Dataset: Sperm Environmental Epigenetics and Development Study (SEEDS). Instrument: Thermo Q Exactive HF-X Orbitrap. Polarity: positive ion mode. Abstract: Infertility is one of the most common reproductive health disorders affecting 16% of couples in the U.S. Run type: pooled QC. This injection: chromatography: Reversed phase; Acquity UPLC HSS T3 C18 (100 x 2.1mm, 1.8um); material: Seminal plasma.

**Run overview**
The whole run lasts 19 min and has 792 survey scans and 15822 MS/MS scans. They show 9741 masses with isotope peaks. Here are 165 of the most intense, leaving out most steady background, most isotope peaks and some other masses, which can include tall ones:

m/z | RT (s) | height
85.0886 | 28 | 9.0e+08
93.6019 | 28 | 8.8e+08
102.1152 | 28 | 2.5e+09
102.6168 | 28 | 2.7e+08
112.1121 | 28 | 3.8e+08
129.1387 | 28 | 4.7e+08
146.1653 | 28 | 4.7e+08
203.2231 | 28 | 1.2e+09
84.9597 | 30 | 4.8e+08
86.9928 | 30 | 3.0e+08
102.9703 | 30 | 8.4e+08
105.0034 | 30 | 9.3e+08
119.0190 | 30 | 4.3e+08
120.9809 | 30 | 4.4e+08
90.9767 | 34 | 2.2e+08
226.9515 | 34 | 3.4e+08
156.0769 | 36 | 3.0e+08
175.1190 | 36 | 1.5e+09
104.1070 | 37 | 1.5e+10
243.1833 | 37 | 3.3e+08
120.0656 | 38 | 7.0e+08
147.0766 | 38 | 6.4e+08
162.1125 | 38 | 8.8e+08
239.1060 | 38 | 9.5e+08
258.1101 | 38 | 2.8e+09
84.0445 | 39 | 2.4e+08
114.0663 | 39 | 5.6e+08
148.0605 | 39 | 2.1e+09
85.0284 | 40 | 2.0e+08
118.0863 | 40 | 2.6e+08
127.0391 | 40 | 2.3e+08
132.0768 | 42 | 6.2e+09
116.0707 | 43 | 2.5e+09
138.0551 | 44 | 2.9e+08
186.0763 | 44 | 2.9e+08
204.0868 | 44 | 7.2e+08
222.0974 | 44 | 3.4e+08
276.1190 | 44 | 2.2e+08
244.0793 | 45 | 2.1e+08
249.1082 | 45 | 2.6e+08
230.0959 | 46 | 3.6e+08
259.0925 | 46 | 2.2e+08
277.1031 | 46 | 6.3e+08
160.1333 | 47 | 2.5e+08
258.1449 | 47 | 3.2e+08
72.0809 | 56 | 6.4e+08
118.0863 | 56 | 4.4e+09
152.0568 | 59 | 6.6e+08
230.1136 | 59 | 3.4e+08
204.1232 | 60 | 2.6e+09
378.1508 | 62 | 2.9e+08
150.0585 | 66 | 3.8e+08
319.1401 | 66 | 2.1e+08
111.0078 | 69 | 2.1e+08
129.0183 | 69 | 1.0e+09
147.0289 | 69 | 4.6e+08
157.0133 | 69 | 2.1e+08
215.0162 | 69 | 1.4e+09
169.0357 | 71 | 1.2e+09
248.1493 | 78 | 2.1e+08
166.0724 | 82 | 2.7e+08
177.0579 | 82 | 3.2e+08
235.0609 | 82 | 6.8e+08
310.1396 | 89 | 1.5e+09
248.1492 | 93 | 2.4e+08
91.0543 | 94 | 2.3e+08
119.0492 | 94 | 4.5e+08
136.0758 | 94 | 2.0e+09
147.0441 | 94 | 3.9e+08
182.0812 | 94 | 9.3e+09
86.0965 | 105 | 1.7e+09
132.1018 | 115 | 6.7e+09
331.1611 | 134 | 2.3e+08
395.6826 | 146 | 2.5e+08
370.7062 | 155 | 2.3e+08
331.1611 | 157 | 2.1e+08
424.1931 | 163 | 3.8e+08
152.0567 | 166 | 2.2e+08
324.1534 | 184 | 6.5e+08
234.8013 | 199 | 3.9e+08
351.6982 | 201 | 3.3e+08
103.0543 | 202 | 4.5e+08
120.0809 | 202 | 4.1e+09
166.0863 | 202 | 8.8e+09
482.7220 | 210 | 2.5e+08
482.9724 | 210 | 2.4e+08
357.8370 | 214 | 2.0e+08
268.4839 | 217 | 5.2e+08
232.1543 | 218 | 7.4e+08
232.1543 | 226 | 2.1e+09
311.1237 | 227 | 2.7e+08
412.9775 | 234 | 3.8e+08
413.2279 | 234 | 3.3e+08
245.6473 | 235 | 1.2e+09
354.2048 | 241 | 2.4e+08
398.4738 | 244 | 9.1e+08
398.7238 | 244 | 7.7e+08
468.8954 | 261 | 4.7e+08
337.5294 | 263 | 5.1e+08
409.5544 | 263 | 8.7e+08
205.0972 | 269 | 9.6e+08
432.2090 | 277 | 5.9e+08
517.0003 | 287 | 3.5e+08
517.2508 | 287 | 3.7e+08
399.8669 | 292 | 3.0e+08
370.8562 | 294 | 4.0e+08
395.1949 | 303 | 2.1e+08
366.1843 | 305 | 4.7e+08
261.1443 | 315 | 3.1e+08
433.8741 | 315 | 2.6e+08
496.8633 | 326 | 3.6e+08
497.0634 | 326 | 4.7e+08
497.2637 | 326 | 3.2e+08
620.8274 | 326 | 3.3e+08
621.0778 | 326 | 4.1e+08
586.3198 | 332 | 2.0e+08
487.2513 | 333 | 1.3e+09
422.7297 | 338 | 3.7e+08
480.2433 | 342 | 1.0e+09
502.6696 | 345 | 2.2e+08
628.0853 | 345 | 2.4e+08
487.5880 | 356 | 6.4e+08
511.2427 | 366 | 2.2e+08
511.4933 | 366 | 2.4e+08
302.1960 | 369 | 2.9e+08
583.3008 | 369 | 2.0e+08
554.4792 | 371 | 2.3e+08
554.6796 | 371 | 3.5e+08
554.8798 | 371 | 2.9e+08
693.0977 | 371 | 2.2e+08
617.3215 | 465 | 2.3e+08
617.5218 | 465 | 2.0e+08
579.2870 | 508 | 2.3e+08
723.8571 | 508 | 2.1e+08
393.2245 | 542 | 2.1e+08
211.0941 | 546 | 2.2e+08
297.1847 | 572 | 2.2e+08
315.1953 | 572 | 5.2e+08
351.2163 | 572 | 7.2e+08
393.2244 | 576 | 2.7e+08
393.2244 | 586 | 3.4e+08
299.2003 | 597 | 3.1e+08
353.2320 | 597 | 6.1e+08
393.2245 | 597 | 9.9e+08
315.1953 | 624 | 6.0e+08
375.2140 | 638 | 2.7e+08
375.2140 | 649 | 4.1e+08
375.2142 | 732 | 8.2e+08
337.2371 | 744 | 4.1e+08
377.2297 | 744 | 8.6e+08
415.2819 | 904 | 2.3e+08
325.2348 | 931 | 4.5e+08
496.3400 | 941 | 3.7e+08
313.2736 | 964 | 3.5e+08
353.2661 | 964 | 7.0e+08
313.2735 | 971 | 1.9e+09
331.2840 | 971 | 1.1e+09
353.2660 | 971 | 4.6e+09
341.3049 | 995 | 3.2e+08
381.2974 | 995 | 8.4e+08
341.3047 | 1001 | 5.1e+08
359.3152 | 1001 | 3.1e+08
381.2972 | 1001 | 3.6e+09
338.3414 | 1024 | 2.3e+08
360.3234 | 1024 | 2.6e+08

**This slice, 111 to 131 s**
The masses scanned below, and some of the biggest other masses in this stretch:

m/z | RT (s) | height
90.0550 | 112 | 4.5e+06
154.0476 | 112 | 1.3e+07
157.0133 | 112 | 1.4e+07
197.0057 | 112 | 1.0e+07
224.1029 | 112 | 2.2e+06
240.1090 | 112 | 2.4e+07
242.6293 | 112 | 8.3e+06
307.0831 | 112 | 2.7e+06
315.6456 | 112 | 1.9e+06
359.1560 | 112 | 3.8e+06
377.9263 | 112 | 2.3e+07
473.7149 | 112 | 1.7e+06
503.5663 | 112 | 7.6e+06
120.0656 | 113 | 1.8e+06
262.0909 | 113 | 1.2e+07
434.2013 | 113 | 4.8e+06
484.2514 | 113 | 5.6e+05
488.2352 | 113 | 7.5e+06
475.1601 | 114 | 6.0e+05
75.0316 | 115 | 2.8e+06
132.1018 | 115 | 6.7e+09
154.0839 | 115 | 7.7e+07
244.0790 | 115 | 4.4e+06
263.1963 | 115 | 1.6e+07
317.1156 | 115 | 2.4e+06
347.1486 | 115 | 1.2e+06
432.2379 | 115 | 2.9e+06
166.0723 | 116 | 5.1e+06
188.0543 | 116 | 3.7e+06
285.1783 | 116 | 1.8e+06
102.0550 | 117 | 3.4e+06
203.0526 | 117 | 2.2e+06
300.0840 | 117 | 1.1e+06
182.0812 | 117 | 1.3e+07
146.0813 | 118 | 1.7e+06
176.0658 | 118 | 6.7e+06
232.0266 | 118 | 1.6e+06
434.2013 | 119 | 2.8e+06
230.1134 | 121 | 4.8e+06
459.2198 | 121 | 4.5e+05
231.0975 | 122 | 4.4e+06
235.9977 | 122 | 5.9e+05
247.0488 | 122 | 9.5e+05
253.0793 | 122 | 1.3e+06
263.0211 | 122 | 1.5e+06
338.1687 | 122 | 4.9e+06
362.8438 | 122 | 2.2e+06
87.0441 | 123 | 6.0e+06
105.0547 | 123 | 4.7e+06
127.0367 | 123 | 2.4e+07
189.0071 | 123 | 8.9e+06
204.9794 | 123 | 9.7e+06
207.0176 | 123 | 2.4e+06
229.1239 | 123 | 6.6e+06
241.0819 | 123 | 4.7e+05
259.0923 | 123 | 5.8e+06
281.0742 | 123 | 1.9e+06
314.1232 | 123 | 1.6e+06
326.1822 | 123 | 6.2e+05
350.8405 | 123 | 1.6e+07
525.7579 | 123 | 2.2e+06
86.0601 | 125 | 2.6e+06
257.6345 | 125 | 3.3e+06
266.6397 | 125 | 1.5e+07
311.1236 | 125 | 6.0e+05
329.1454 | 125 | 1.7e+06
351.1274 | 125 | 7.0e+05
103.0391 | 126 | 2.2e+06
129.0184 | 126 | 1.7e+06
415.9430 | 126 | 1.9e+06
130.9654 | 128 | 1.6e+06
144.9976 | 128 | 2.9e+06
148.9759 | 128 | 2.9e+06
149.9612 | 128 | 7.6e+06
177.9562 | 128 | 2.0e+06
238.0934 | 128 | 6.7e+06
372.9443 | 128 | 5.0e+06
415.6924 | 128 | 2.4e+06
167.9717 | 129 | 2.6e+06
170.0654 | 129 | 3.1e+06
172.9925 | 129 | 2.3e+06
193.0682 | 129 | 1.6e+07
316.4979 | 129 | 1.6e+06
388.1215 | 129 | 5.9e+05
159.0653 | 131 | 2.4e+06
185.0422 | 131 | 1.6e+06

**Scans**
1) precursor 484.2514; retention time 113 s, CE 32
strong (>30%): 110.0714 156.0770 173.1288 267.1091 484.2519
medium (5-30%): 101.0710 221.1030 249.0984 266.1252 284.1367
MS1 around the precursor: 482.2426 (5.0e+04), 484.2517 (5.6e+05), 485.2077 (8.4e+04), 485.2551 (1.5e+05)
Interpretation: C20H34N7O7+; most likely C20H33N7O7 as [M+H]+. No structure assigned. Class: Polypeptides.
Peaks: 484.2519 precursor; 284.1367 C13H20N2O5+•; 267.1091 C11H15N4O4+; 266.1252 C11H16N5O3+; 249.0984 C11H13N4O3+; 173.1288 C8H17N2O2+; 156.0770 C6H10N3O2+; 110.0714 C5H8N3+; 101.0710 C4H9N2O+

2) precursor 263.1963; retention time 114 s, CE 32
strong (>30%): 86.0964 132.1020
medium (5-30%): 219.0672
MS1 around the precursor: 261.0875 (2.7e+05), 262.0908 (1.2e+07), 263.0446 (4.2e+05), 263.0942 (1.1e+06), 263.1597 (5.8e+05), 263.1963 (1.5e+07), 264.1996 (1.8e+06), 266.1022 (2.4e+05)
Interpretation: Ion formula C12H27N2O4+; adduct and structure open. Class: Carboxylic acids and derivatives.
Peaks: 132.1020 C6H14NO2+; 86.0964 C5H12N+

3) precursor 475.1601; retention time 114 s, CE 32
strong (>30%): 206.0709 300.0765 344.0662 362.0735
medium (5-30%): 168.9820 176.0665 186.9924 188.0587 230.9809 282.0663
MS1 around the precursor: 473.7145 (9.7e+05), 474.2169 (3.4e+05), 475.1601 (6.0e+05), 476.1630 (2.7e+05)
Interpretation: Unassigned.

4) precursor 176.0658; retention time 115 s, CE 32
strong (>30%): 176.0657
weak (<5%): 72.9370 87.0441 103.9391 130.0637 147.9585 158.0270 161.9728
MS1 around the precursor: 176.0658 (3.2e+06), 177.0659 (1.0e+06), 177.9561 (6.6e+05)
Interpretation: Reads as inorganic or metal-containing ion. This scan alone may not settle the call.

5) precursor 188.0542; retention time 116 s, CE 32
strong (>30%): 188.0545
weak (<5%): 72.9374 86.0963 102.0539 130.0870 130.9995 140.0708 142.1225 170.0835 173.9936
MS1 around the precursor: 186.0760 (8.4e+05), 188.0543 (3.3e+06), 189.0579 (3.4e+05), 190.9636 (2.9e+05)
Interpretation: Ion formula C6H7N5NaO+; adduct and structure open. This ion alone may not settle the call.

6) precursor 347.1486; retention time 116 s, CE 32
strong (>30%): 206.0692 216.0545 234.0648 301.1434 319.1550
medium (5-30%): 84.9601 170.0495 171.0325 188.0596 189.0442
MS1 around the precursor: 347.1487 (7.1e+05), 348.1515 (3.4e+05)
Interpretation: Mass differences fit CO to 319.1550, CH2O2 to 301.1434.

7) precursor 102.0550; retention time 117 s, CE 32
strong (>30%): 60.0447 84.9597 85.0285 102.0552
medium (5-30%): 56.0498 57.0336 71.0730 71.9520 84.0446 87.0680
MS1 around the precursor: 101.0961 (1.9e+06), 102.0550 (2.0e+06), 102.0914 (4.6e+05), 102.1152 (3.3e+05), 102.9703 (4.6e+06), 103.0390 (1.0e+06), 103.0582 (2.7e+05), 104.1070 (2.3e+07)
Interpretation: Ion formula C4H8NO2+; adduct and structure open. May be an in-source fragment.
Peaks: 102.0552 precursor; 85.0285 C4H5O2+ (loss of NH3); 84.0446 C4H6NO+ (loss of H2O); 60.0447 C2H6NO+ (loss of C2H2O); 57.0336 C3H5O+ (loss of CH3NO); 56.0498 C3H6N+ (loss of CH2O2)

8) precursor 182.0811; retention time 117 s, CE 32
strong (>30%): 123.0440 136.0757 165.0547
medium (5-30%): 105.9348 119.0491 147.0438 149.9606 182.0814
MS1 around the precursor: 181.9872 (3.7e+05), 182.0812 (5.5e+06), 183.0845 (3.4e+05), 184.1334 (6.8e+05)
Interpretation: Tyrosine, C9H11NO3, [M+H]+, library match (level 2). SMILES NC(Cc1ccc(O)cc1)C(=O)O. Belongs to Organic acids and derivatives / Carboxylic acids and derivatives.
Peaks: 182.0814 precursor; 165.0547 C9H9O3+ (loss of NH3); 147.0438 C9H7O2+ (loss of H2O + NH3); 136.0757 C8H10NO+ (loss of CH2O2); 123.0440 C7H7O2+ (loss of C2H5NO); 119.0491 C8H7O+ (loss of CH5NO2)

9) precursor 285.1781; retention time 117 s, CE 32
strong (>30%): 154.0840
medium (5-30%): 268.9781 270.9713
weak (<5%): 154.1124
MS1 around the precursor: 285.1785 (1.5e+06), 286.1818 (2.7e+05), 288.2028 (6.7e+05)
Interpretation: Ion formula C12H26N2NaO4+; adduct and structure open. Class: Carboxylic acids and derivatives.
Peaks: 154.0840 C6H13NNaO2+

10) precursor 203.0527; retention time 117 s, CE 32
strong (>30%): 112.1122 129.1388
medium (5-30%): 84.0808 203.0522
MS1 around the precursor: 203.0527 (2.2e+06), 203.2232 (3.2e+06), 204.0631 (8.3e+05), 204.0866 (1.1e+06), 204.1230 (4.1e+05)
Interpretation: Unassigned. The spectrum may be mixed.

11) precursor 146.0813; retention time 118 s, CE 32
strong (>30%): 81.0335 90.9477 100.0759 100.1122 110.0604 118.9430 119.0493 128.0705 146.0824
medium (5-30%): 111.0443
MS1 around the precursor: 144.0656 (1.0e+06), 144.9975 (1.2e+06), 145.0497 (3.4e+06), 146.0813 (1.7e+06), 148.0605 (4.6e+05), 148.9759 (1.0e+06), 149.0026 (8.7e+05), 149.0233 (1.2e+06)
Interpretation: Ion formula C6H12NO3+; adduct and structure open.
Peaks: 146.0824 precursor; 128.0705 C6H10NO2+ (loss of H2O); 111.0443 C6H7O2+ (loss of H2O + NH3); 110.0604 C6H8NO+ (loss of 2 H2O); 100.0759 C5H10NO+ (loss of CH2O2); 81.0335 C5H5O+

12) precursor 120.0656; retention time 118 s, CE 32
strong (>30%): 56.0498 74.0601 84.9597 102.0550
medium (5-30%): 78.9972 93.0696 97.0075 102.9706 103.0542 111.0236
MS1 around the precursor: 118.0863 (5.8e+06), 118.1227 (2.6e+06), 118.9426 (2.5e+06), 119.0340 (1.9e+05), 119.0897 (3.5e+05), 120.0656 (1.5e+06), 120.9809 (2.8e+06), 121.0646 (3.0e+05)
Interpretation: Ion formula C4H10NO3+; adduct and structure open. May be an in-source fragment.
Peaks: 102.0550 C4H8NO2+ (loss of H2O); 74.0601 C3H8NO+ (loss of CH2O2); 56.0498 C3H6N+ (loss of CH2O2 + H2O)

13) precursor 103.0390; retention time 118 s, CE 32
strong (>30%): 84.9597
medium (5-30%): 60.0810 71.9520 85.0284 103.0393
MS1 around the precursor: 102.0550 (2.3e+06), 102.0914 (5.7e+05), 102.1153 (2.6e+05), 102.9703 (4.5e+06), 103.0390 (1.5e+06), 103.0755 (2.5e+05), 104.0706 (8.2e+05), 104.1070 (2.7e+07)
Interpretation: C4H7O3+; most likely C4H6O3 as [M+H]+. No structure assigned. Much of the strong signal is not assigned to this ion. The spectrum may be mixed.

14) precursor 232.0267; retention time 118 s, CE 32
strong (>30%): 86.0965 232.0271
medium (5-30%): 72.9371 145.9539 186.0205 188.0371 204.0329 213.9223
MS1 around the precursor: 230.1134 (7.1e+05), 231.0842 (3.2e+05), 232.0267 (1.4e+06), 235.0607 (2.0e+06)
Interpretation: Reads as inorganic or metal-containing ion. This scan alone may not settle the call.

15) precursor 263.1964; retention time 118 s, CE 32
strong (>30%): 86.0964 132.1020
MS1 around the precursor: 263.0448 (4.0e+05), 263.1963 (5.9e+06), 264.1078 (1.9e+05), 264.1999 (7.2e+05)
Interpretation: Ion formula C12H27N2O4+; adduct and structure open. Class: Carboxylic acids and derivatives.
Peaks: 132.1020 C6H14NO2+; 86.0964 C5H12N+

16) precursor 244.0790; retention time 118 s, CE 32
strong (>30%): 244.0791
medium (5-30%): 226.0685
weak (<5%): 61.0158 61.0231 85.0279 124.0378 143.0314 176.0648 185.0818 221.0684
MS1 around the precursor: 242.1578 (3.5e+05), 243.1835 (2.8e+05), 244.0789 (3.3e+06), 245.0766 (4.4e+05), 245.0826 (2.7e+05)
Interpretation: Tentative: N-acetylglucosamine (C8H15NO6, [M+Na]+), CC(O)=NC1C(O)OC(CO)C(O)C1O, or a close isomer. The spectrum does not separate it from N-Acetyl-D-Mannosamine (CC(O)=NC(C=O)C(O)C(O)C(O)CO). Compound class: Organooxygen compounds.
Peaks: 244.0791 precursor; 226.0685 C8H13NNaO5+ (loss of H2O); 143.0314 C4H8NaO4+; 124.0378 C4H7NNaO2+

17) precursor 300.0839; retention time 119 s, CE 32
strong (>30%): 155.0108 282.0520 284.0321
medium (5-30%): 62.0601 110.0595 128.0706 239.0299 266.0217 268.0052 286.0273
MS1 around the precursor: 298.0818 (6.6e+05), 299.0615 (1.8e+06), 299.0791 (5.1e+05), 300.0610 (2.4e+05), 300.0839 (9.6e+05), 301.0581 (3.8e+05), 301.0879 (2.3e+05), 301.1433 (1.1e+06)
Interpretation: Tentative composition C11H19KNO6+. This ion alone may not settle the call.

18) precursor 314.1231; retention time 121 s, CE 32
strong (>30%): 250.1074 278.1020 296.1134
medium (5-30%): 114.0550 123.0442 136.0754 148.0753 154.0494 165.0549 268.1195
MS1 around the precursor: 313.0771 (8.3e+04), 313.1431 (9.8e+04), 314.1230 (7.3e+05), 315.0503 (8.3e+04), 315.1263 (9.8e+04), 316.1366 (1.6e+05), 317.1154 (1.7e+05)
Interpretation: C14H20NO7+; most likely C14H19NO7 as [M+H]+. No structure assigned. Class: Carboxylic acids and derivatives.
Structure candidates for C14H19NO7 [M+H]+, most likely first: O=C(O)C(Cc1ccc(O)cc1)NCC1(O)OCC(O)C1O (in silico) 0.13; O=C(O)C(Cc1ccc(O)cc1)NCC(=O)C(O)C(O)CO (in silico) 0.06; something else 0.81
Peaks: 296.1134 C14H18NO6+ (loss of H2O); 278.1020 C14H16NO5+ (loss of 2 H2O); 250.1074 C13H16NO4+ (loss of CH2O2 + H2O); 165.0549 C9H9O3+; 154.0494 C7H8NO3+; 148.0753 C9H10NO+; 136.0754 C8H10NO+; 123.0442 C7H7O2+; 114.0550 C5H8NO2+

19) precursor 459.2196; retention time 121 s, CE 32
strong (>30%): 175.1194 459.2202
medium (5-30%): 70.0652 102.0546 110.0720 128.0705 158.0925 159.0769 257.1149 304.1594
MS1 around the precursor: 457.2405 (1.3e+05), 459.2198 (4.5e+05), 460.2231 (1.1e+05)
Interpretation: C18H31N6O8+; most likely C18H30N6O8 as [M+H]+. No structure assigned.
Peaks: 459.2202 precursor; 175.1194 C6H15N4O2+; 159.0769 C6H11N2O3+; 158.0925 C6H12N3O2+; 128.0705 C6H10NO2+; 110.0720 C5H8N3+; 102.0546 C4H8NO2+; 70.0652 C4H8N+

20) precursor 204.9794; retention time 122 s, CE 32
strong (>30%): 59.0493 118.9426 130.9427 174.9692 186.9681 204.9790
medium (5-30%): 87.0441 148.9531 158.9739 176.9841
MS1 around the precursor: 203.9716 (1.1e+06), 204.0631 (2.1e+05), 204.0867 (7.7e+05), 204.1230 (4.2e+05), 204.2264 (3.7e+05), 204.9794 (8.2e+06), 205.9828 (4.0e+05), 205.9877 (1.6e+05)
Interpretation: Reads as inorganic or metal-containing ion.

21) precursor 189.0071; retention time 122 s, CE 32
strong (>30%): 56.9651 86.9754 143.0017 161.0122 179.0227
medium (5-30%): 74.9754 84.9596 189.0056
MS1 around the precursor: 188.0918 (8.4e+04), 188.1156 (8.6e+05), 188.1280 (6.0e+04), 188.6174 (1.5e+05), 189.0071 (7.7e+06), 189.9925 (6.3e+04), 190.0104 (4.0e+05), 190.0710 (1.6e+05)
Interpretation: Likely calcium adduct ion: CaC5H9O5+.

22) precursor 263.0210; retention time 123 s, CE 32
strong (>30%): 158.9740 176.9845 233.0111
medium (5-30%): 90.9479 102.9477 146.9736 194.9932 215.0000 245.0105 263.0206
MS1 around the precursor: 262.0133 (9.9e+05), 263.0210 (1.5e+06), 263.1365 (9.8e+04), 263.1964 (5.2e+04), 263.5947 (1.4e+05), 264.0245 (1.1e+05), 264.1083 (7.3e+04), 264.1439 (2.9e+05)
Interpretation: Likely iron adduct ion: FeC9H14NO3Na+.

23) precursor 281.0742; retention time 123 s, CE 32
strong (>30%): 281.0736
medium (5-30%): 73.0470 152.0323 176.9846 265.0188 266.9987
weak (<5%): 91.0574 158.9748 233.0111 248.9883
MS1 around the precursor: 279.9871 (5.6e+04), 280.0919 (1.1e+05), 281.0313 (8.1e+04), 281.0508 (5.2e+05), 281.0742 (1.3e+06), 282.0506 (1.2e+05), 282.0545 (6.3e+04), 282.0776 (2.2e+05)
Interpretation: Ion formula C10H14N2NaO6+; adduct and structure open. This ion alone may not settle the call.

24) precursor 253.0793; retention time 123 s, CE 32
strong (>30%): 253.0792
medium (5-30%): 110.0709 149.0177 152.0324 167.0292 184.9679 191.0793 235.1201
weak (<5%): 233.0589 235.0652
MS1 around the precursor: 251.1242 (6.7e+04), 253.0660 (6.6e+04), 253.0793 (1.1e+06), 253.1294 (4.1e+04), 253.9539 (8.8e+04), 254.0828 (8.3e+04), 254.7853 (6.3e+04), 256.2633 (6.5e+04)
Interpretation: Ion formula C9H14N2NaO5+; adduct and structure open. This ion alone may not settle the call.

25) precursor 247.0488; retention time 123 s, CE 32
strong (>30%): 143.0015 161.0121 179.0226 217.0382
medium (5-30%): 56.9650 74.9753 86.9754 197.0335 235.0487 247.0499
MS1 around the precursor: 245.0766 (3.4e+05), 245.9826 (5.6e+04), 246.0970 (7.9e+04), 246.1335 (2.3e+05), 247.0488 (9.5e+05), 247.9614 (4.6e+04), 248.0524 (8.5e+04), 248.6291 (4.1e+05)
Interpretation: Reads as metal adduct ion.

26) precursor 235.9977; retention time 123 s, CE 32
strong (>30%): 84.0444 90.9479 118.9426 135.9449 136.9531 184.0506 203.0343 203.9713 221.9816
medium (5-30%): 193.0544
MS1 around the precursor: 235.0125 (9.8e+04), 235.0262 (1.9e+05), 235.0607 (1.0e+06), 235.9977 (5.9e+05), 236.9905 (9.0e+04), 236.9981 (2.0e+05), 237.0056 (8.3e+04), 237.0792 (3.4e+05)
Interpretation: Reads as inorganic or metal-containing ion.

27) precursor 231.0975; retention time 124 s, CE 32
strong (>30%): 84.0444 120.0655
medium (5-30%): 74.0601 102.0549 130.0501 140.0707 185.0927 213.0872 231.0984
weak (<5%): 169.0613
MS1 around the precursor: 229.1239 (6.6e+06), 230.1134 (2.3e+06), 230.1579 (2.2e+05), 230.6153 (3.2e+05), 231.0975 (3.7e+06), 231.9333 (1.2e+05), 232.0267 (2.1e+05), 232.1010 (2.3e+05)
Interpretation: Ion formula C9H15N2O5+; adduct and structure open.
Structure candidates, most likely first: CC(O)C(NC(=O)C1CCC(=O)N1)C(=O)O as [M+H]+ 0.25; Glu-Thr, CC(O)C(NC(=O)C(N)CCC(=O)O)C(=O)O as [M+H-H2O]+ 0.20; gamma-glutamylthreonine, CC(O)C(NC(=O)CCC(N)C(=O)O)C(=O)O as [M+H-H2O]+ 0.04; something else 0.51
Peaks: 231.0984 precursor; 213.0872 C9H13N2O4+ (loss of H2O); 185.0927 C8H13N2O3+ (loss of CH2O2); 169.0613 C7H9N2O3+ (loss of C2H6O2); 140.0707 C7H10NO2+ (loss of C2H5NO3); 130.0501 C5H8NO3+; 120.0655 C4H10NO3+; 102.0549 C4H8NO2+; 84.0444 C4H6NO+; 74.0601 C3H8NO+

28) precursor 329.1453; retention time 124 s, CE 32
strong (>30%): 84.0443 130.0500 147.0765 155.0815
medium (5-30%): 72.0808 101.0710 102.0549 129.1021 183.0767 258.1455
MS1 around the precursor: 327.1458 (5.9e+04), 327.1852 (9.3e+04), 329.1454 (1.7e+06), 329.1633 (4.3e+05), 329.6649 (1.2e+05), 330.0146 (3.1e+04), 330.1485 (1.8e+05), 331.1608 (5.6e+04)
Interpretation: Ion formula C13H21N4O6+; adduct and structure open. Class: Polypeptides.
Structure candidates, most likely first: CC(NC(=O)C1CCC(=O)N1)C(=O)NC(CCC(N)=O)C(=O)O as [M+H]+ (in silico) 0.08; Glu-Ala-Gln, CC(NC(=O)C(N)CCC(=O)O)C(=O)NC(CCC(N)=O)C(=O)O as [M+H-H2O]+ 0.07; something else 0.85
Peaks: 258.1455 C11H20N3O4+ (loss of C2HNO2); 183.0767 C8H11N2O3+; 155.0815 C7H11N2O2+; 147.0765 C5H11N2O3+; 130.0500 C5H8NO3+; 129.1021 C6H13N2O+; 102.0549 C4H8NO2+; 101.0710 C4H9N2O+; 84.0443 C4H6NO+; 72.0808 C4H10N+

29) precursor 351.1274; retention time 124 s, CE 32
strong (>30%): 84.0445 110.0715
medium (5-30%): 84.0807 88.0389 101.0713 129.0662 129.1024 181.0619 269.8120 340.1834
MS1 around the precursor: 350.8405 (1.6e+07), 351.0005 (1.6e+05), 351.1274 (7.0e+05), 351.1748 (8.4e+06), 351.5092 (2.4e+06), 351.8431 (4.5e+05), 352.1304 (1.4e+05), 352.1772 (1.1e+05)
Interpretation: Tentative composition C13H20N4NaO6+. This scan alone may not settle the call. The spectrum may be mixed.
Peaks: 129.1024 C6H13N2O+; 129.0662 C5H9N2O2+; 110.0715 C5H8N3+; 101.0713 C4H9N2O+; 88.0389 C3H6NO2+; 84.0807 C5H10N+; 84.0445 C4H6NO+

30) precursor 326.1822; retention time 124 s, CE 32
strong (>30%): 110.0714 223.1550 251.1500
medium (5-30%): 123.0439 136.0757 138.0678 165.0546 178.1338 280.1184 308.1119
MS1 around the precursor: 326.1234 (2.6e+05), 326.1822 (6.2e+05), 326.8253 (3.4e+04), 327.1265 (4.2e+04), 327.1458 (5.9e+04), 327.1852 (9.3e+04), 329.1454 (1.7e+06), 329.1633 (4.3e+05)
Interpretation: Tentatively CC(C)CC(NC(=O)C(N)Cc1cnc[nH]1)C(=O)NCC(=O)O or a related isomer (C14H23N5O4, [M+H]+). Class: Polypeptides.
Structure candidates for C14H23N5O4 [M+H]+, most likely first: CC(C)CC(NC(=O)C(N)Cc1cnc[nH]1)C(=O)NCC(=O)O 0.17; CCC(C)C(NC(=O)C(N)Cc1cnc[nH]1)C(=O)NCC(=O)O 0.05; something else 0.78
Peaks: 251.1500 C12H19N4O2+ (loss of C2H5NO2); 223.1550 C11H19N4O+; 178.1338 C10H16N3+; 165.0546 C9H9O3+; 136.0757 C8H10NO+; 123.0439 C7H7O2+; 110.0714 C5H8N3+

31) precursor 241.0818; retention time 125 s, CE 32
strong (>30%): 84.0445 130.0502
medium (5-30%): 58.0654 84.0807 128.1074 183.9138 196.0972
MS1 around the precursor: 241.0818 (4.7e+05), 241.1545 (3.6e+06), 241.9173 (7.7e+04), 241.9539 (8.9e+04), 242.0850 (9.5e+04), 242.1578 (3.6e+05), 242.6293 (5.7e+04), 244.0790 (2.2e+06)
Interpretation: Ion formula C10H13N2O5+; adduct and structure open. Class: Carboxylic acids and derivatives. This scan alone may not settle the call. The spectrum may be mixed.
Structure candidates for C10H14N2O6 [M+H-H2O]+, most likely first: PyroGlu-Glu, O=C(O)CCC(NC(=O)C1CCC(=O)N1)C(=O)O 0.19; O=C(O)CCC1N=C(O)C(CCC(=O)O)N=C1O 0.04; NC(CCC(=O)O)C(=O)N1C(=O)CCC1C(=O)O (in silico) 0.03; something else 0.74
Peaks: 130.0502 C5H8NO3+; 84.0807 C5H10N+; 84.0445 C4H6NO+; 58.0654 C3H8N+

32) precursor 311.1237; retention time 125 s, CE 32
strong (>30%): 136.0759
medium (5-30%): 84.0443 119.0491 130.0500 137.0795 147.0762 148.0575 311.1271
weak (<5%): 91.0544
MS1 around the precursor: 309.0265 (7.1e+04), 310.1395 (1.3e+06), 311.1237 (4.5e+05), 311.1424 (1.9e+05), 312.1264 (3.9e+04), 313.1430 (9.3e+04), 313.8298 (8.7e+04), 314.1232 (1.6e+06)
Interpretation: [M+H]+ of C14H18N2O6; probably tyrosylglutamic acid, NC(Cc1ccc(O)cc1)C(=O)NC(CCC(=O)O)C(=O)O or a near isomer. Class: Carboxylic acids and derivatives.
Peaks: 311.1271 precursor; 147.0762 C5H11N2O3+; 136.0759 C8H10NO+; 130.0500 C5H8NO3+; 119.0491 C8H7O+; 91.0544 C7H7+; 84.0443 C4H6NO+

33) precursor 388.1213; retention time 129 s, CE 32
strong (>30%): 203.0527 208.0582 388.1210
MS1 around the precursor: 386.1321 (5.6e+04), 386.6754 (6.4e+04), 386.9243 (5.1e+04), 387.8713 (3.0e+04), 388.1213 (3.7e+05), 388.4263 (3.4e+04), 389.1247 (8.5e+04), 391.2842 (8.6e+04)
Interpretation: Tentative composition C14H23NNaO10+.
Peaks: 388.1210 precursor; 208.0582 C8H11NNaO4+; 203.0527 C6H12NaO6+

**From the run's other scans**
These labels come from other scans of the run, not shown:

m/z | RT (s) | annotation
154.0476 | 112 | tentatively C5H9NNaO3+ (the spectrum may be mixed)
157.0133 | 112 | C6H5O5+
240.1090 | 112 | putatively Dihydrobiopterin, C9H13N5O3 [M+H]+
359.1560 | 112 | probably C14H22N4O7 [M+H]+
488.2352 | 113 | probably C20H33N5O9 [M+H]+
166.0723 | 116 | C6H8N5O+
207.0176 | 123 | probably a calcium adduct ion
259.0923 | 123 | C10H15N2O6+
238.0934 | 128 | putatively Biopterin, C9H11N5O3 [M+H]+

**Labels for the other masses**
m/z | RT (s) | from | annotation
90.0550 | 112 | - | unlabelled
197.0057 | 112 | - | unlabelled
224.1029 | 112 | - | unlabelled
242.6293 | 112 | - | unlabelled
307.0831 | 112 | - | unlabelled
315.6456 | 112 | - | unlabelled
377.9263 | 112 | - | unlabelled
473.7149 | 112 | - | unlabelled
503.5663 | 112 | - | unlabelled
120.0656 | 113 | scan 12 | C4H10NO3+
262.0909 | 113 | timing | probably [M+Na]+ of the molecule that gives 240.1090 (putatively Dihydrobiopterin)
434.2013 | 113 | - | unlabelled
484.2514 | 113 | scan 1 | probably C20H33N7O7 [M+H]+
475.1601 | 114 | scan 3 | unlabelled
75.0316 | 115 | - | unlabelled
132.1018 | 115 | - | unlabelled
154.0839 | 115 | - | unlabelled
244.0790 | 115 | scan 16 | tentatively N-acetylglucosamine or an isomer, C8H15NO6 [M+Na]+
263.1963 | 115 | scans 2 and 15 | C12H27N2O4+
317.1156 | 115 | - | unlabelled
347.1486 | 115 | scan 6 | unlabelled
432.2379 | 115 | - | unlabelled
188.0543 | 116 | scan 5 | probably C6H7N5NaO+
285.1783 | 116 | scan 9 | C12H26N2NaO4+
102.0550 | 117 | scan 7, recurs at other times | C4H8NO2+ (perhaps background, or a peak's tail)
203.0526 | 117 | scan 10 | unlabelled
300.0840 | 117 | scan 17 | tentatively C11H19KNO6+
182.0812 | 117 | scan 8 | putatively Tyrosine, C9H11NO3 [M+H]+
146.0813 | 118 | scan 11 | C6H12NO3+
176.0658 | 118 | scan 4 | probably an inorganic or metal-containing ion
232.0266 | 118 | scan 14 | probably an inorganic or metal-containing ion
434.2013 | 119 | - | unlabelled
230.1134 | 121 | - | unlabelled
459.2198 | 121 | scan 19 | probably C18H30N6O8 [M+H]+
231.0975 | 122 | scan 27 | C9H15N2O5+
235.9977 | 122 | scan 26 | probably an inorganic or metal-containing ion
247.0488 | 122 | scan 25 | probably a metal adduct ion
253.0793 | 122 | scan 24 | probably C9H14N2NaO5+
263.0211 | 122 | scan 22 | probably an iron adduct ion
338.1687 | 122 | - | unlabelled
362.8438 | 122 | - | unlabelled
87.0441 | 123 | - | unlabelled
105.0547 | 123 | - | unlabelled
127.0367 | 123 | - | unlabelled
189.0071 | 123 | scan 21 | probably a calcium adduct ion
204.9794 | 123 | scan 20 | probably an inorganic or metal-containing ion
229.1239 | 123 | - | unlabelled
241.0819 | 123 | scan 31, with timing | probably [M+H-H2O]+ of the molecule that gives 259.0923 (C10H14N2O6)
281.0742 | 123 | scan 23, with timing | probably [M+Na]+ of the molecule that gives 259.0923 (C10H14N2O6)
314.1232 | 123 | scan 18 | probably C14H19NO7 [M+H]+
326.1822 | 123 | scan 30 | tentatively CC(C)CC(NC(=O)C(N)Cc1cnc[nH]1)C(=O)NCC(=O)O or an isomer, C14H23N5O4 [M+H]+
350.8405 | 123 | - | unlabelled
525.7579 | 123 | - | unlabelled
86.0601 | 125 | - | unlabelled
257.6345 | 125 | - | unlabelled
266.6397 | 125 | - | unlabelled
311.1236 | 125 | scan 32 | likely tyrosylglutamic acid or an isomer, C14H18N2O6 [M+H]+
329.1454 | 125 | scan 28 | C13H21N4O6+
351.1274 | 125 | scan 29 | tentatively C13H20N4NaO6+ (the spectrum may be mixed)
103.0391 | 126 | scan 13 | probably C4H6O3 [M+H]+ (the spectrum may be mixed)
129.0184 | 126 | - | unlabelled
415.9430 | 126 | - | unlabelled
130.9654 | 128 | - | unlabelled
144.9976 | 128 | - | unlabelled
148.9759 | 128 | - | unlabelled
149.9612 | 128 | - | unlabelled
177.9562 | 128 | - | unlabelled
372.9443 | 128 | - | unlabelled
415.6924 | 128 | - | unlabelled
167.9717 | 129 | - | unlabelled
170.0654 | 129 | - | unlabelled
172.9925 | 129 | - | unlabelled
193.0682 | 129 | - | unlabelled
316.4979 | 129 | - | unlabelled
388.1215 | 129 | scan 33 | tentatively C14H23NNaO10+
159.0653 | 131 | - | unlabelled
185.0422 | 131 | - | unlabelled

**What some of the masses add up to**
- At 112 s, 2 masses probably come from one molecule, putatively Dihydrobiopterin (C9H13N5O3): 240.1090 [M+H]+ and 262.0909 [M+Na]+.
- At 123 s, 3 masses probably come from one molecule, C10H14N2O6: 259.0923 [M+H]+, 281.0742 [M+Na]+ and 241.0819 [M+H-H2O]+.